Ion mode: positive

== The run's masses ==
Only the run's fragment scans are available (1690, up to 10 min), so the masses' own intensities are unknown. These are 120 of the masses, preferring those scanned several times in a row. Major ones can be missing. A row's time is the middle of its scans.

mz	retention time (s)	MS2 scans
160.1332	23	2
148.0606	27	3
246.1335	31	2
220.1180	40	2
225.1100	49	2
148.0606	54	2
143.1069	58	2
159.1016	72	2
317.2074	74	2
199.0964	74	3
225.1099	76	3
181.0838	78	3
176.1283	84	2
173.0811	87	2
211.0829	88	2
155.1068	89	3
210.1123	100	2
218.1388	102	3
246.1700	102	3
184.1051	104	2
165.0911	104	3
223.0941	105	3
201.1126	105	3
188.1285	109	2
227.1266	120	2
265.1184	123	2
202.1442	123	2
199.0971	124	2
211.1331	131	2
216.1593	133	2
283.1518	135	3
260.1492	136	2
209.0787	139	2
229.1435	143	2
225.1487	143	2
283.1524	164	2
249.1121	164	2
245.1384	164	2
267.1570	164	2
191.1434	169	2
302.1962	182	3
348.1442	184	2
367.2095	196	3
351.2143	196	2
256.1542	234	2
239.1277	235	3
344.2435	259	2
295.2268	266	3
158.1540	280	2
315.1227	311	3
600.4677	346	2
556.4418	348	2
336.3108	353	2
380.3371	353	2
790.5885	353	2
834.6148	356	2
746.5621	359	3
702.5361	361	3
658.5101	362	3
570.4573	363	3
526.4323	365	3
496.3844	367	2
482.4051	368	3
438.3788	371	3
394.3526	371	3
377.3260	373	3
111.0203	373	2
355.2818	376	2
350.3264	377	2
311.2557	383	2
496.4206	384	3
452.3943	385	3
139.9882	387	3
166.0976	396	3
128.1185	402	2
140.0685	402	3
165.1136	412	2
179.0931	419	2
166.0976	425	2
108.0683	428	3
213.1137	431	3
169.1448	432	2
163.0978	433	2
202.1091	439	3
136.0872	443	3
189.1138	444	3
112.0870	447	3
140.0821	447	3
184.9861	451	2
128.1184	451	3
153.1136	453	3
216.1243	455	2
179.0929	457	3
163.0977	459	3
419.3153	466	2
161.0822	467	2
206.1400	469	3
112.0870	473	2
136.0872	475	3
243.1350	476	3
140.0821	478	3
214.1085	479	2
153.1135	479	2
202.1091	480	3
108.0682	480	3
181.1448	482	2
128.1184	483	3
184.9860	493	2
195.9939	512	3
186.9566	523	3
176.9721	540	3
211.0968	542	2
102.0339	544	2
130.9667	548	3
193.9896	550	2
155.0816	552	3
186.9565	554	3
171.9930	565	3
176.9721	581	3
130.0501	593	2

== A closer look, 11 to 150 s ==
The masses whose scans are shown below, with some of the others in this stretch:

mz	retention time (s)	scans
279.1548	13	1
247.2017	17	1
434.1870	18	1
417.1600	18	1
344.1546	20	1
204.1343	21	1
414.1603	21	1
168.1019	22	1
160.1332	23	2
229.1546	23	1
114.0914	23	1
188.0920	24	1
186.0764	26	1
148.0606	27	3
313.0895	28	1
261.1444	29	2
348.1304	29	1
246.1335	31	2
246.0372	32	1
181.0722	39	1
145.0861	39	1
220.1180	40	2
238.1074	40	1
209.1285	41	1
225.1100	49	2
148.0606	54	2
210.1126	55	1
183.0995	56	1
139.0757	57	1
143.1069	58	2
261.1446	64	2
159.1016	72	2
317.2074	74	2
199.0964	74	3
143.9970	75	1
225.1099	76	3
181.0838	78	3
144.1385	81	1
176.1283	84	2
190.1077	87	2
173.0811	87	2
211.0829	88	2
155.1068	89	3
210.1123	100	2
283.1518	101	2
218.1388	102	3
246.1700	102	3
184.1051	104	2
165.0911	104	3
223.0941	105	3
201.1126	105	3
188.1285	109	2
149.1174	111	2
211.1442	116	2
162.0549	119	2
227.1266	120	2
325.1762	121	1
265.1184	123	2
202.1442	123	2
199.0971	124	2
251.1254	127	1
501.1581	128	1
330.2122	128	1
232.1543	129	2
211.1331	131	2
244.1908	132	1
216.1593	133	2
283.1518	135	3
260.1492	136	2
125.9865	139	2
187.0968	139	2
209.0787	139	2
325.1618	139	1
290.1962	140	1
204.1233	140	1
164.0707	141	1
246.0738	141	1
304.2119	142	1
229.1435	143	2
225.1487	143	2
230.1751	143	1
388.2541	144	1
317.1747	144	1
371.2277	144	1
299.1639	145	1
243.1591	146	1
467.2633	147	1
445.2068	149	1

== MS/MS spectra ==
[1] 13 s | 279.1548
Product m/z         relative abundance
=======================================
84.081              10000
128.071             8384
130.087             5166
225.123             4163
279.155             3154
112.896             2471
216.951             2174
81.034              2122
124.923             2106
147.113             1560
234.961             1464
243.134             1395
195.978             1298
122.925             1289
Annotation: C11H23N2O6+; most likely C11H22N2O6 as [M+H]+. No structure assigned. Confidence 0.96.
Ranked candidates for C11H22N2O6 [M+H]+:
0.40 NC(CCCCNCC(=O)C(O)C(O)CO)C(=O)O
0.23 NC(CCCCNCC1(O)OCC(O)C1O)C(=O)O
0.37 none of these
Peaks:
279.155 C11H23N2O6+ (precursor)
243.134 C11H19N2O4+ (2 H2O lost)
225.123 C11H17N2O3+ (3 H2O lost)
147.113 C6H15N2O2+ (C5H8O4 lost)
130.087 C6H12NO2+ (C5H11NO4 lost)
128.071 C6H10NO2+ (C5H13NO4 lost)
84.081 C5H10N+ (C6H13NO6 lost)
81.034 C5H5O+

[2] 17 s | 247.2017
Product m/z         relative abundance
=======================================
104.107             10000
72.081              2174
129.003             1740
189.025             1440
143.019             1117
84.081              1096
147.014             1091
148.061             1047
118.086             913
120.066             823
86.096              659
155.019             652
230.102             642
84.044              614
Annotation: Composition C12H27N2O3+; not identified further. Another ion of the same compound would help confirm this. Confidence 0.92.
Peaks:
120.066 C4H10NO3+ (C8H17N lost)
118.086 C5H12NO2+ (C7H15NO lost)
104.107 C5H14NO+ (C7H13NO2 lost)
86.096 C5H12N+ (C7H15NO3 lost)
84.081 C5H10N+ (C7H17NO3 lost)
84.044 C4H6NO+
72.081 C4H10N+ (C8H17NO3 lost)

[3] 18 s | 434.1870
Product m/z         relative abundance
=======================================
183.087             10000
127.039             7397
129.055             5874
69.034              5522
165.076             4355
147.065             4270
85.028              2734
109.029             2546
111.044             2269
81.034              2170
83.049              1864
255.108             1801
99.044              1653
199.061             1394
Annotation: C15H32NO13+; most likely C15H28O13 as [M+NH4]+. No structure assigned. Confidence 0.98.
Peaks:
255.108 C9H19O8+ (C6H13NO5 lost)
199.061 C9H11O5+
183.087 C6H15O6+
165.076 C6H13O5+
147.065 C6H11O4+
129.055 C6H9O3+
127.039 C6H7O3+
111.044 C6H7O2+
109.029 C6H5O2+
99.044 C5H7O2+
85.028 C4H5O2+
83.049 C5H7O+
81.034 C5H5O+
69.034 C4H5O+

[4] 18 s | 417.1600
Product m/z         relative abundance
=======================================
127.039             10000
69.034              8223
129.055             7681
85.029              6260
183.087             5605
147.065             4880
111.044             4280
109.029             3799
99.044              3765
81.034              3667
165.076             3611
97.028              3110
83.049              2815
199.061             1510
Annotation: Comes out with scan 3, and the two masses fit one molecule, C15H28O13, as [M+NH4]+ there and [M+H]+ here. So this ion is probably C15H29O13+.
Peaks:
199.061 C9H11O5+
183.087 C6H15O6+
165.076 C6H13O5+
147.065 C6H11O4+
129.055 C6H9O3+
127.039 C6H7O3+
111.044 C6H7O2+
109.029 C6H5O2+
99.044 C5H7O2+
97.028 C5H5O2+
85.029 C4H5O2+
83.049 C5H7O+
81.034 C5H5O+
69.034 C4H5O+

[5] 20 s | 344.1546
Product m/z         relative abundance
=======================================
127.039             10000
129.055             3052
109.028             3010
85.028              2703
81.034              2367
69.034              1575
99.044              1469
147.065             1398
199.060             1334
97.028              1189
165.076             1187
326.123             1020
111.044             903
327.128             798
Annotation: C12H26NO10+; most likely C12H22O10 as [M+NH4]+. No structure assigned. Confidence 0.96.
Peaks:
327.128 C12H23O10+ (NH3 lost)
199.060 C9H11O5+
165.076 C6H13O5+ (C6H13NO5 lost)
147.065 C6H11O4+ (C6H15NO6 lost)
129.055 C6H9O3+
127.039 C6H7O3+
111.044 C6H7O2+
109.028 C6H5O2+
99.044 C5H7O2+
97.028 C5H5O2+
85.028 C4H5O2+
81.034 C5H5O+
69.034 C4H5O+

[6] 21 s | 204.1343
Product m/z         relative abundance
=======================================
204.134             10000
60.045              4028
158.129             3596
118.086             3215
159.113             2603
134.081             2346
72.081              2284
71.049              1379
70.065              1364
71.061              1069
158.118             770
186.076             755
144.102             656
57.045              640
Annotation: C8H18N3O3+; most likely C8H17N3O3 as [M+H]+. No structure assigned. Confidence 0.93.
Peaks:
204.134 C8H18N3O3+ (precursor)
159.113 C7H15N2O2+ (CH3NO lost)
158.129 C7H16N3O+ (CH2O2 lost)
144.102 C7H14NO2+ (CH4N2O lost)
134.081 C5H12NO3+ (C3H6N2 lost)
118.086 C5H12NO2+ (C3H6N2O lost)
72.081 C4H10N+ (C4H8N2O3 lost)
71.061 C3H7N2+ (C5H11NO3 lost)
71.049 C4H7O+ (C4H11N3O2 lost)
70.065 C4H8N+ (C4H10N2O3 lost)
60.045 C2H6NO+ (C6H12N2O2 lost)
57.045 C2H5N2+ (C6H13NO3 lost)

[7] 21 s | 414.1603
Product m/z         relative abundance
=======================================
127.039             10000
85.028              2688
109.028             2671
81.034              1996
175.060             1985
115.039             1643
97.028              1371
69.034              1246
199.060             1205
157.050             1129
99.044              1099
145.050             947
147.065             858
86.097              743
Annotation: C15H28NO12+; most likely C15H24O12 as [M+NH4]+. No structure assigned. Confidence 0.80.
Peaks:
199.060 C9H11O5+
175.060 C7H11O5+
157.050 C7H9O4+
147.065 C6H11O4+
145.050 C6H9O4+
127.039 C6H7O3+
115.039 C5H7O3+
109.028 C6H5O2+
99.044 C5H7O2+
97.028 C5H5O2+
85.028 C4H5O2+
81.034 C5H5O+
69.034 C4H5O+

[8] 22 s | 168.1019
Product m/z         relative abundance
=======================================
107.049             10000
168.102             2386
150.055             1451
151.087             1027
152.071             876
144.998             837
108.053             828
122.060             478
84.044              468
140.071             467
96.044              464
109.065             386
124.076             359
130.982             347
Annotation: Composition C9H14NO2+; not identified further. Confidence 1.00.
Peaks:
168.102 C9H14NO2+ (precursor)
152.071 C8H10NO2+ (CH4 lost)
140.071 C7H10NO2+ (C2H4 lost)
122.060 C7H8NO+ (C2H6O lost)
107.049 C7H7O+ (C2H7NO lost)
96.044 C5H6NO+ (C4H8O lost)
84.044 C4H6NO+ (C5H8O lost)

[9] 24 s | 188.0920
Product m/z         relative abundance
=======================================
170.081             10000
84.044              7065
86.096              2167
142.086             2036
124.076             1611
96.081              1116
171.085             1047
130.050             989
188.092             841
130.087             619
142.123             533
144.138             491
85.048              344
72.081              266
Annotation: Composition C8H14NO4+; not identified further. Confidence 0.98.
Peaks:
188.092 C8H14NO4+ (precursor)
170.081 C8H12NO3+ (H2O lost)
142.086 C7H12NO2+ (CH2O2 lost)
130.087 C6H12NO2+ (C2H2O2 lost)
130.050 C5H8NO3+ (C3H6O lost)
124.076 C7H10NO+ (CH2O2 + H2O lost)
96.081 C6H10N+ (C2H4O4 lost)
86.096 C5H12N+ (C3H2O4 lost)
84.044 C4H6NO+ (C4H8O3 lost)

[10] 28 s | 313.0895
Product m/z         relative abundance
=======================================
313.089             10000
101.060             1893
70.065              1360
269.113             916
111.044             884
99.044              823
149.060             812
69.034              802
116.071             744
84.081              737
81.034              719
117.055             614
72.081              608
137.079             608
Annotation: Low-mass fragments fit 117.055 C5H9O3+, 116.071 C5H10NO2+, 111.044 C6H7O2+, 101.060 C5H9O2+, 99.044 C5H7O2+, 84.081 C5H10N+, 81.034 C5H5O+, 72.081 C4H10N+, 70.065 C4H8N+, 69.034 C4H5O+. Often a marker: 84.081 (lysine or pipecolate immonium), 70.065 (proline immonium); isomers are possible.

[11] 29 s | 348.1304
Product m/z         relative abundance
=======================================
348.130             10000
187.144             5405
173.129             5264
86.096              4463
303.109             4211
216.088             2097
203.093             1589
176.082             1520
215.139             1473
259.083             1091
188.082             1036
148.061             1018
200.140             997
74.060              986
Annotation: Ion formula probably C15H18N5O5+. This scan alone may not settle the call. Confidence 0.79.
Peaks:
348.130 C15H18N5O5+ (precursor)
303.109 C14H15N4O4+ (CH3NO lost)
259.083 C12H11N4O3+ (C3H7NO2 lost)
216.088 C10H10N5O+ (C5H8O4 lost)
203.093 C10H11N4O+ (C5H7NO4 lost)
188.082 C10H10N3O+ (C5H8N2O4 lost)
176.082 C9H10N3O+ (C6H8N2O4 lost)
86.096 C5H12N+
74.060 C3H8NO+

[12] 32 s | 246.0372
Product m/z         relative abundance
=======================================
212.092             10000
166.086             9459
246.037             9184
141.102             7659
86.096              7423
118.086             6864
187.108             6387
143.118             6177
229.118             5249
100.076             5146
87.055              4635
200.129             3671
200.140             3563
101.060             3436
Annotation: Low-mass fragments fit 87.055 C3H7N2O+.

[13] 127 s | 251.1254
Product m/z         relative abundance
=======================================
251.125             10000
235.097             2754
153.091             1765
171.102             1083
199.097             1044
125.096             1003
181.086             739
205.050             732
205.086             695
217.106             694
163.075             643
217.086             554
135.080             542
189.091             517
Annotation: Low-mass fragments fit 171.102 C9H15O3+, 153.091 C9H13O2+, 125.096 C8H13O+.

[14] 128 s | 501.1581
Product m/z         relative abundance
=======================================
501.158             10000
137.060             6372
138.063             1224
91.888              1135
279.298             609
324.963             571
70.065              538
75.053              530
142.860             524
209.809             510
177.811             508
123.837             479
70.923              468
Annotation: C20H30NaO13+; most likely C20H30O13 as [M+Na]+. No structure assigned. This scan alone may not settle the call. Confidence 0.74.
Peaks:
501.158 C20H30NaO13+ (precursor)
137.060 C8H9O2+

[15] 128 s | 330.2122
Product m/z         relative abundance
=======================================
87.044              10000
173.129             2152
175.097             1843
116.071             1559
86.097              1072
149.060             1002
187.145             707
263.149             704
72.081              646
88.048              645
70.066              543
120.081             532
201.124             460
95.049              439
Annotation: Low-mass fragments fit 173.129 C8H17N2O2+, 120.081 C8H10N+, 116.071 C5H10NO2+, 87.044 C4H7O2+, 86.097 C5H12N+, 72.081 C4H10N+, 70.066 C4H8N+.

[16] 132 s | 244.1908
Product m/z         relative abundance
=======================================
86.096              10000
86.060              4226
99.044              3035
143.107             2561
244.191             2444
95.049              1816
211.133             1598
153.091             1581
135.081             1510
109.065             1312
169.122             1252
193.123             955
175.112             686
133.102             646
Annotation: C13H26NO3+; most likely C13H25NO3 as [M+H]+. No structure assigned. Confidence 0.89.
Peaks:
244.191 C13H26NO3+ (precursor)
169.122 C10H17O2+ (C3H9NO lost)
143.107 C8H15O2+ (C5H11NO lost)
133.102 C10H13+
109.065 C7H9O+
99.044 C5H7O2+ (C8H19NO lost)
95.049 C6H7O+
86.096 C5H12N+ (C8H14O3 lost)
86.060 C4H8NO+ (C9H18O2 lost)

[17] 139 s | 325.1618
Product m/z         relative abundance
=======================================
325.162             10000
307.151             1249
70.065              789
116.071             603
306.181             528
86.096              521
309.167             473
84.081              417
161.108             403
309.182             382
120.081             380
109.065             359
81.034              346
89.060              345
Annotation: Losses from the precursor: H2O to 307.151. Low-mass fragments fit 120.081 C8H10N+, 116.071 C5H10NO2+, 109.065 C7H9O+, 89.060 C4H9O2+, 86.096 C5H12N+, 84.081 C5H10N+, 81.034 C5H5O+, 70.065 C4H8N+. Often a marker: 120.081 (phenylalanine immonium), 89.060 (polyethylene glycol unit), 86.096 (leucine or isoleucine immonium); isomers are possible.

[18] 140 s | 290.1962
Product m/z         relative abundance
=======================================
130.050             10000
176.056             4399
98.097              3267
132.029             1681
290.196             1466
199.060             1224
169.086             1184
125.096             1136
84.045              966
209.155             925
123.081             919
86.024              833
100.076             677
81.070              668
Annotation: Ion formula probably C14H28NO5+. Confidence 0.56.
Peaks:
290.196 C14H28NO5+ (precursor)
209.155 C13H21O2+
176.056 C6H10NO5+ (C8H18 lost)
132.029 C4H6NO4+ (C10H22O lost)
130.050 C5H8NO3+ (C9H20O2 lost)
125.096 C8H13O+ (C6H15NO4 lost)
123.081 C8H11O+
100.076 C5H10NO+ (C9H18O4 lost)
98.097 C6H12N+ (C8H16O5 lost)
86.024 C3H4NO2+
84.045 C4H6NO+
81.070 C6H9+

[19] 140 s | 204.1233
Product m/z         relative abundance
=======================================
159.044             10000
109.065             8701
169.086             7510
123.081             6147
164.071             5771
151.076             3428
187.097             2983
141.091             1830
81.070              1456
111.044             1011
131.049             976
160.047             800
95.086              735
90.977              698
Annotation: C9H18NO4+; most likely C9H14O4 as [M+NH4]+. No structure assigned. Confidence 0.97.
Ranked candidates for C9H14O4 [M+NH4]+:
0.18 1,1-Cyclopentanediacetic acid, O=C(O)CC1(CC(=O)O)CCCC1
0.82 none of these
Peaks:
187.097 C9H15O4+ (NH3 lost)
169.086 C9H13O3+ (H2O + NH3 lost)
151.076 C9H11O2+ (2 H2O + NH3 lost)
141.091 C8H13O2+ (CH5NO2 lost)
123.081 C8H11O+
111.044 C6H7O2+
109.065 C7H9O+
95.086 C7H11+ (C2H7NO4 lost)
81.070 C6H9+ (C3H9NO4 lost)

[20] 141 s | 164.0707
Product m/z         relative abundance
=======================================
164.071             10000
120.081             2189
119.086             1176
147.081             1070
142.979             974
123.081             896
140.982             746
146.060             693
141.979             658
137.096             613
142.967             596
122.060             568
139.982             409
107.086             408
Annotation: C9H10NO2+; most likely C9H9NO2 as [M+H]+. No structure assigned.

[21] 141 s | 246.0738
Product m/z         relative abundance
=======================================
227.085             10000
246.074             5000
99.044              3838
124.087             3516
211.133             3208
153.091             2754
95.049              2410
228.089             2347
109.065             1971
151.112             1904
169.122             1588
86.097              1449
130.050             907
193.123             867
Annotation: Composition C11H13NNaO4+; not identified further. Another ion of the same compound would help confirm this.

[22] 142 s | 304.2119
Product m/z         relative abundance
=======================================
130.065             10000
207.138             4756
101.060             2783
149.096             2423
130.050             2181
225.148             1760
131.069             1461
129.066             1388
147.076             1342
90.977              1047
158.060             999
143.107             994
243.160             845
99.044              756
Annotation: Ion formula probably C15H30NO5+. Confidence 0.59.
Peaks:
243.160 C13H23O4+ (C2H7NO lost)
225.148 C13H21O3+
207.138 C13H19O2+
149.096 C10H13O+
143.107 C8H15O2+ (C7H15NO3 lost)
130.065 C9H8N+
130.050 C5H8NO3+ (C10H22O2 lost)
101.060 C5H9O2+
99.044 C5H7O2+

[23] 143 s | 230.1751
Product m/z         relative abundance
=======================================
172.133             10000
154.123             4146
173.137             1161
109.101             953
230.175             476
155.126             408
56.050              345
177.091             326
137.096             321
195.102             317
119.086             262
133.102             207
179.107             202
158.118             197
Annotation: C12H24NO3+; most likely C12H23NO3 as [M+H]+. No structure assigned. Confidence 0.97.
Peaks:
230.175 C12H24NO3+ (precursor)
172.133 C9H18NO2+ (C3H6O lost)
154.123 C9H16NO+ (C3H8O2 lost)
109.101 C8H13+ (C4H11NO3 lost)

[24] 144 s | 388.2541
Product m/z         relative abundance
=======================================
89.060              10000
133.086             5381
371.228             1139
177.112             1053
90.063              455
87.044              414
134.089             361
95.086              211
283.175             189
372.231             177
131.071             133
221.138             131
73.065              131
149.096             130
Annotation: Best structure, with high confidence: Octaethylene glycol, OCCOCCOCCOCCOCCOCCOCCOCCO (C16H34O9, [M+NH4]+). Confidence 0.90.
Ranked candidates for C16H34O9 [M+NH4]+:
0.90 Octaethylene glycol, OCCOCCOCCOCCOCCOCCOCCOCCO
0.10 none of these
Peaks:
371.228 C16H35O9+ (NH3 lost)
177.112 C8H17O4+ (piece *CCOCCOCCOCCO)
133.086 C6H13O3+ (piece *CCOCCOCCO)
89.060 C4H9O2+ (piece *CCOCCO)
87.044 C4H7O2+

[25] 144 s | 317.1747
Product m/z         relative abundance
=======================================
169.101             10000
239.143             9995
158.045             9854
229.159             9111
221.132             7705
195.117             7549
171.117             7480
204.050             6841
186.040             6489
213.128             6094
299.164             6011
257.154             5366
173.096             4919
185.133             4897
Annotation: C19H25O4+; most likely C19H24O4 as [M+H]+. No structure assigned. Confidence 0.71.
Ranked candidates for C19H24O4 [M+H]+:
0.08 Cc1ccc2c(c1C=CC1CC(O)CC(=O)O1)C(O)CC(C)C2 (in silico)
0.07 Cc1ccc2c(c1)C=CC(CO)C2CCC1CC(O)CC(=O)O1
0.85 none of these
Peaks:
299.164 C19H23O3+ (H2O lost)
257.154 C17H21O2+ (C2H4O2 lost)
239.143 C17H19O+ (C2H6O3 lost)
229.159 C16H21O+ (C3H4O3 lost)
221.132 C17H17+
213.128 C15H17O+ (C4H8O3 lost)
195.117 C15H15+ (C4H10O4 lost)
185.133 C14H17+ (C5H8O4 lost)
173.096 C12H13O+ (C7H12O3 lost)
171.117 C13H15+ (C6H10O4 lost)
169.101 C13H13+ (C6H12O4 lost)

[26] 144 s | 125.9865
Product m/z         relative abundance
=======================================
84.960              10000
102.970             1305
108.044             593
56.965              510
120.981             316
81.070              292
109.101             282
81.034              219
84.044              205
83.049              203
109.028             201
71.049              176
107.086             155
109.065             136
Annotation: Probably not a sample metabolite as such: calcium adduct ion, CaC3H4NO2+. Confidence 0.65.

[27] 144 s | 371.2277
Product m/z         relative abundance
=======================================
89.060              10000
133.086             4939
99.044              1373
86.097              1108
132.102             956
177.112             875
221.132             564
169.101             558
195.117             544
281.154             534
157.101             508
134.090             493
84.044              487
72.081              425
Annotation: Comes out with scan 24, and together they fit one molecule, C16H34O9, as [M+NH4]+ there and [M+H]+ here. Going by this scan only: Low-mass fragments fit 169.101 C13H13+, 157.101 C12H13+, 133.086 C6H13O3+, 132.102 C6H14NO2+, 99.044 C5H7O2+, 89.060 C4H9O2+, 86.097 C5H12N+. Often a marker: 133.086 (polyethylene glycol unit), 89.060 (polyethylene glycol unit); isomers are possible.

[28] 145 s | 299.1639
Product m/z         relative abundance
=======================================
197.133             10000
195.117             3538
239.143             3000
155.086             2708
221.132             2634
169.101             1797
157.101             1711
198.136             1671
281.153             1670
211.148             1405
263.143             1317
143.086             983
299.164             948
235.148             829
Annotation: Elutes with scan 25, and the two masses fit one molecule, C19H24O4, as [M+H]+ there and [M+H-H2O]+ here. That would make the ion C19H23O3+.
Peaks:
299.164 C19H23O3+ (precursor)
281.153 C19H21O2+ (H2O lost)
263.143 C19H19O+ (2 H2O lost)
239.143 C17H19O+ (C2H4O2 lost)
235.148 C18H19+ (CH2O2 + H2O lost)
221.132 C17H17+ (C2H6O3 lost)
211.148 C16H19+ (C3H4O3 lost)
197.133 C15H17+ (C4H6O3 lost)
195.117 C15H15+ (C4H8O3 lost)
169.101 C13H13+ (C6H10O3 lost)
157.101 C12H13+ (C7H10O3 lost)
155.086 C12H11+ (C7H12O3 lost)
143.086 C11H11+ (C8H12O3 lost)

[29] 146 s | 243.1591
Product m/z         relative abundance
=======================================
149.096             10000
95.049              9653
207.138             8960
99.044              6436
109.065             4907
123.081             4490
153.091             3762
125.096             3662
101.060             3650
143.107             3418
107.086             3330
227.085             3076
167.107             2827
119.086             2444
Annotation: Formula only (level 4): C13H22O4, [M+H]+.
Peaks:
207.138 C13H19O2+ (2 H2O lost)
167.107 C10H15O2+ (C3H8O2 lost)
153.091 C9H13O2+ (C4H10O2 lost)
149.096 C10H13O+
143.107 C8H15O2+ (C5H8O2 lost)
125.096 C8H13O+ (C5H10O3 lost)
123.081 C8H11O+ (C5H12O3 lost)
119.086 C9H11+
109.065 C7H9O+ (C6H14O3 lost)
107.086 C8H11+ (C5H12O4 lost)
101.060 C5H9O2+ (C8H14O2 lost)
99.044 C5H7O2+ (C8H16O2 lost)
95.049 C6H7O+ (C7H16O3 lost)

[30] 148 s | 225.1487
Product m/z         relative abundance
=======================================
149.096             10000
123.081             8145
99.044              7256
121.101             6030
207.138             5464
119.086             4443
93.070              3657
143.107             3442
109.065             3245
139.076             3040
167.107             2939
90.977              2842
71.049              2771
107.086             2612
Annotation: Elutes with scan 29, and the two masses fit one molecule, C13H22O4, as [M+H]+ there and [M+H-H2O]+ here. The ion is then C13H21O3+.
Peaks:
207.138 C13H19O2+ (H2O lost)
167.107 C10H15O2+ (C3H6O lost)
149.096 C10H13O+ (C3H8O2 lost)
143.107 C8H15O2+ (C5H6O lost)
139.076 C8H11O2+ (C5H10O lost)
123.081 C8H11O+ (C5H10O2 lost)
121.101 C9H13+ (C4H8O3 lost)
119.086 C9H11+ (C4H10O3 lost)
109.065 C7H9O+ (C6H12O2 lost)
107.086 C8H11+ (C5H10O3 lost)
99.044 C5H7O2+ (C8H14O lost)
93.070 C7H9+ (C6H12O3 lost)
71.049 C4H7O+ (C9H14O2 lost)

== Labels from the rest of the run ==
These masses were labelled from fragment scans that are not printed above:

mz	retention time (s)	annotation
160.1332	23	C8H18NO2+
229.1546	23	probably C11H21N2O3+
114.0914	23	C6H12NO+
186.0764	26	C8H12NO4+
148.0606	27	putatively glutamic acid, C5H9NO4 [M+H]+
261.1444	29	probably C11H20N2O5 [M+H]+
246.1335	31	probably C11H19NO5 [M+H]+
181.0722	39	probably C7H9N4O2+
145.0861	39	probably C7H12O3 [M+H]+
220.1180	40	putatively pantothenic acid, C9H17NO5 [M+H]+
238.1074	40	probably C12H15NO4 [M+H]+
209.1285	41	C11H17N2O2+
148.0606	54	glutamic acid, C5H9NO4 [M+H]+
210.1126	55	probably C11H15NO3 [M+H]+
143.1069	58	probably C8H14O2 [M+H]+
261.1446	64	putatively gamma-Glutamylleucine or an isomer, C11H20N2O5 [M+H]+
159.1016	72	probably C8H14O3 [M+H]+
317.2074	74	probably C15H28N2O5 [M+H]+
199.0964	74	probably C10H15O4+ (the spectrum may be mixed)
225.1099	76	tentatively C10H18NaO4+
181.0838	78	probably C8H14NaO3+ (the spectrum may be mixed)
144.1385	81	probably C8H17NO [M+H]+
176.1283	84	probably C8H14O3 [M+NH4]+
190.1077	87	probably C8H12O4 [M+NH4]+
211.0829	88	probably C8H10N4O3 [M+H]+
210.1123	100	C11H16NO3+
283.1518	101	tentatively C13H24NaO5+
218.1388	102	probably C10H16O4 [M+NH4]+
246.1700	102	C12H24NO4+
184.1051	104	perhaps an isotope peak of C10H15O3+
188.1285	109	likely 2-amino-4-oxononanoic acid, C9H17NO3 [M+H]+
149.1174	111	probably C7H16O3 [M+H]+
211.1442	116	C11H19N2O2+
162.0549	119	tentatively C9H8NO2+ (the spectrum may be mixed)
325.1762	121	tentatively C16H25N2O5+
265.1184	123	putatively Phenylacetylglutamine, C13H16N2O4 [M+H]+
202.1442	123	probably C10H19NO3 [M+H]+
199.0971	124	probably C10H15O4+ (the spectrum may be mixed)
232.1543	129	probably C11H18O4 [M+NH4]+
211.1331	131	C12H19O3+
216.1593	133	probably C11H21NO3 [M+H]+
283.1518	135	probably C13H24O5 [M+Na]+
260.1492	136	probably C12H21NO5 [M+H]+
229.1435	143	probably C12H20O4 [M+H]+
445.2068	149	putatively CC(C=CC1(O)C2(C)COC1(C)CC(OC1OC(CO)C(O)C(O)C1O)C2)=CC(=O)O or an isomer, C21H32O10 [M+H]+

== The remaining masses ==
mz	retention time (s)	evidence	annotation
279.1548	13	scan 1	probably C11H22N2O6 [M+H]+
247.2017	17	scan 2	probably C12H27N2O3+
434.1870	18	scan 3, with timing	probably [M+NH4]+ of the molecule that gives 417.1600 (C15H28O13)
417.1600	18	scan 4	probably C15H28O13 [M+H]+
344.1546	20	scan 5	probably C12H22O10 [M+NH4]+
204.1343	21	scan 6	probably C8H17N3O3 [M+H]+
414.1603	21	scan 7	probably C15H24O12 [M+NH4]+
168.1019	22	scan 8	C9H14NO2+
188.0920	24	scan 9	C8H14NO4+
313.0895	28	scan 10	unknown
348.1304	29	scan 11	tentatively C15H18N5O5+
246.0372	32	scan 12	unknown
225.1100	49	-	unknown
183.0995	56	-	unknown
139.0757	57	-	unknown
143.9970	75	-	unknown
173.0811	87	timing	probably [M+H]+ of the molecule that gives 190.1077 (C8H12O4)
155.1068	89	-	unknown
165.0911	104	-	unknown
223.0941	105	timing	probably [M+Na]+ of the molecule that gives 218.1388 (C10H16O4)
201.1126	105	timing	probably [M+H]+ of the molecule that gives 218.1388 (C10H16O4)
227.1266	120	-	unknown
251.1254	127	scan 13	unknown
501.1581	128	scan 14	probably C20H30O13 [M+Na]+
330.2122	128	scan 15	unknown
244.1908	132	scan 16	probably C13H25NO3 [M+H]+
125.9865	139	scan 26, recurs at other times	probably a calcium adduct ion (perhaps background, or a peak's tail)
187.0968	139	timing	probably [M+H]+ of the molecule that gives 204.1233 (C9H14O4)
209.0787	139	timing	probably [M+Na]+ of the molecule that gives 204.1233 (C9H14O4)
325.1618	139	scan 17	unknown
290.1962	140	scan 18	tentatively C14H28NO5+
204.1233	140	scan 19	probably C9H14O4 [M+NH4]+
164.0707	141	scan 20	probably C9H9NO2 [M+H]+
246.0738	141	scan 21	probably C11H13NNaO4+
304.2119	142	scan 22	tentatively C15H30NO5+
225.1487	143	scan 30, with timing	probably [M+H-H2O]+ of the molecule that gives 243.1591 (C13H22O4)
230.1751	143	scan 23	probably C12H23NO3 [M+H]+
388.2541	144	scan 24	Octaethylene glycol, C16H34O9 [M+NH4]+, usually a lab contaminant
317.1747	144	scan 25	probably C19H24O4 [M+H]+
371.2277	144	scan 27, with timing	probably [M+H]+ of the molecule that gives 388.2541 (Octaethylene glycol), usually a lab contaminant
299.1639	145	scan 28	C19H23O3+
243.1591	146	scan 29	probably C13H22O4 [M+H]+
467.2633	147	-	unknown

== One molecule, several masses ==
- At 18 s, 2 masses probably come from one molecule, C15H28O13: 417.1600 [M+H]+ and 434.1870 [M+NH4]+.
- At 87 s, 2 masses probably come from one molecule, C8H12O4: 190.1077 [M+NH4]+ and 173.0811 [M+H]+.
- At 102 s, 3 masses probably come from one molecule, C10H16O4: 218.1388 [M+NH4]+, 201.1126 [M+H]+ and 223.0941 [M+Na]+.
- At 140 s, 3 masses probably come from one molecule, C9H14O4: 204.1233 [M+NH4]+, 187.0968 [M+H]+ and 209.0787 [M+Na]+.
- At 144 s, 2 masses probably come from one molecule, Octaethylene glycol (C16H34O9), usually a lab contaminant: 388.2541 [M+NH4]+ and 371.2277 [M+H]+.
- At 146 s, 2 masses probably come from one molecule, C13H22O4: 243.1591 [M+H]+ and 225.1487 [M+H-H2O]+.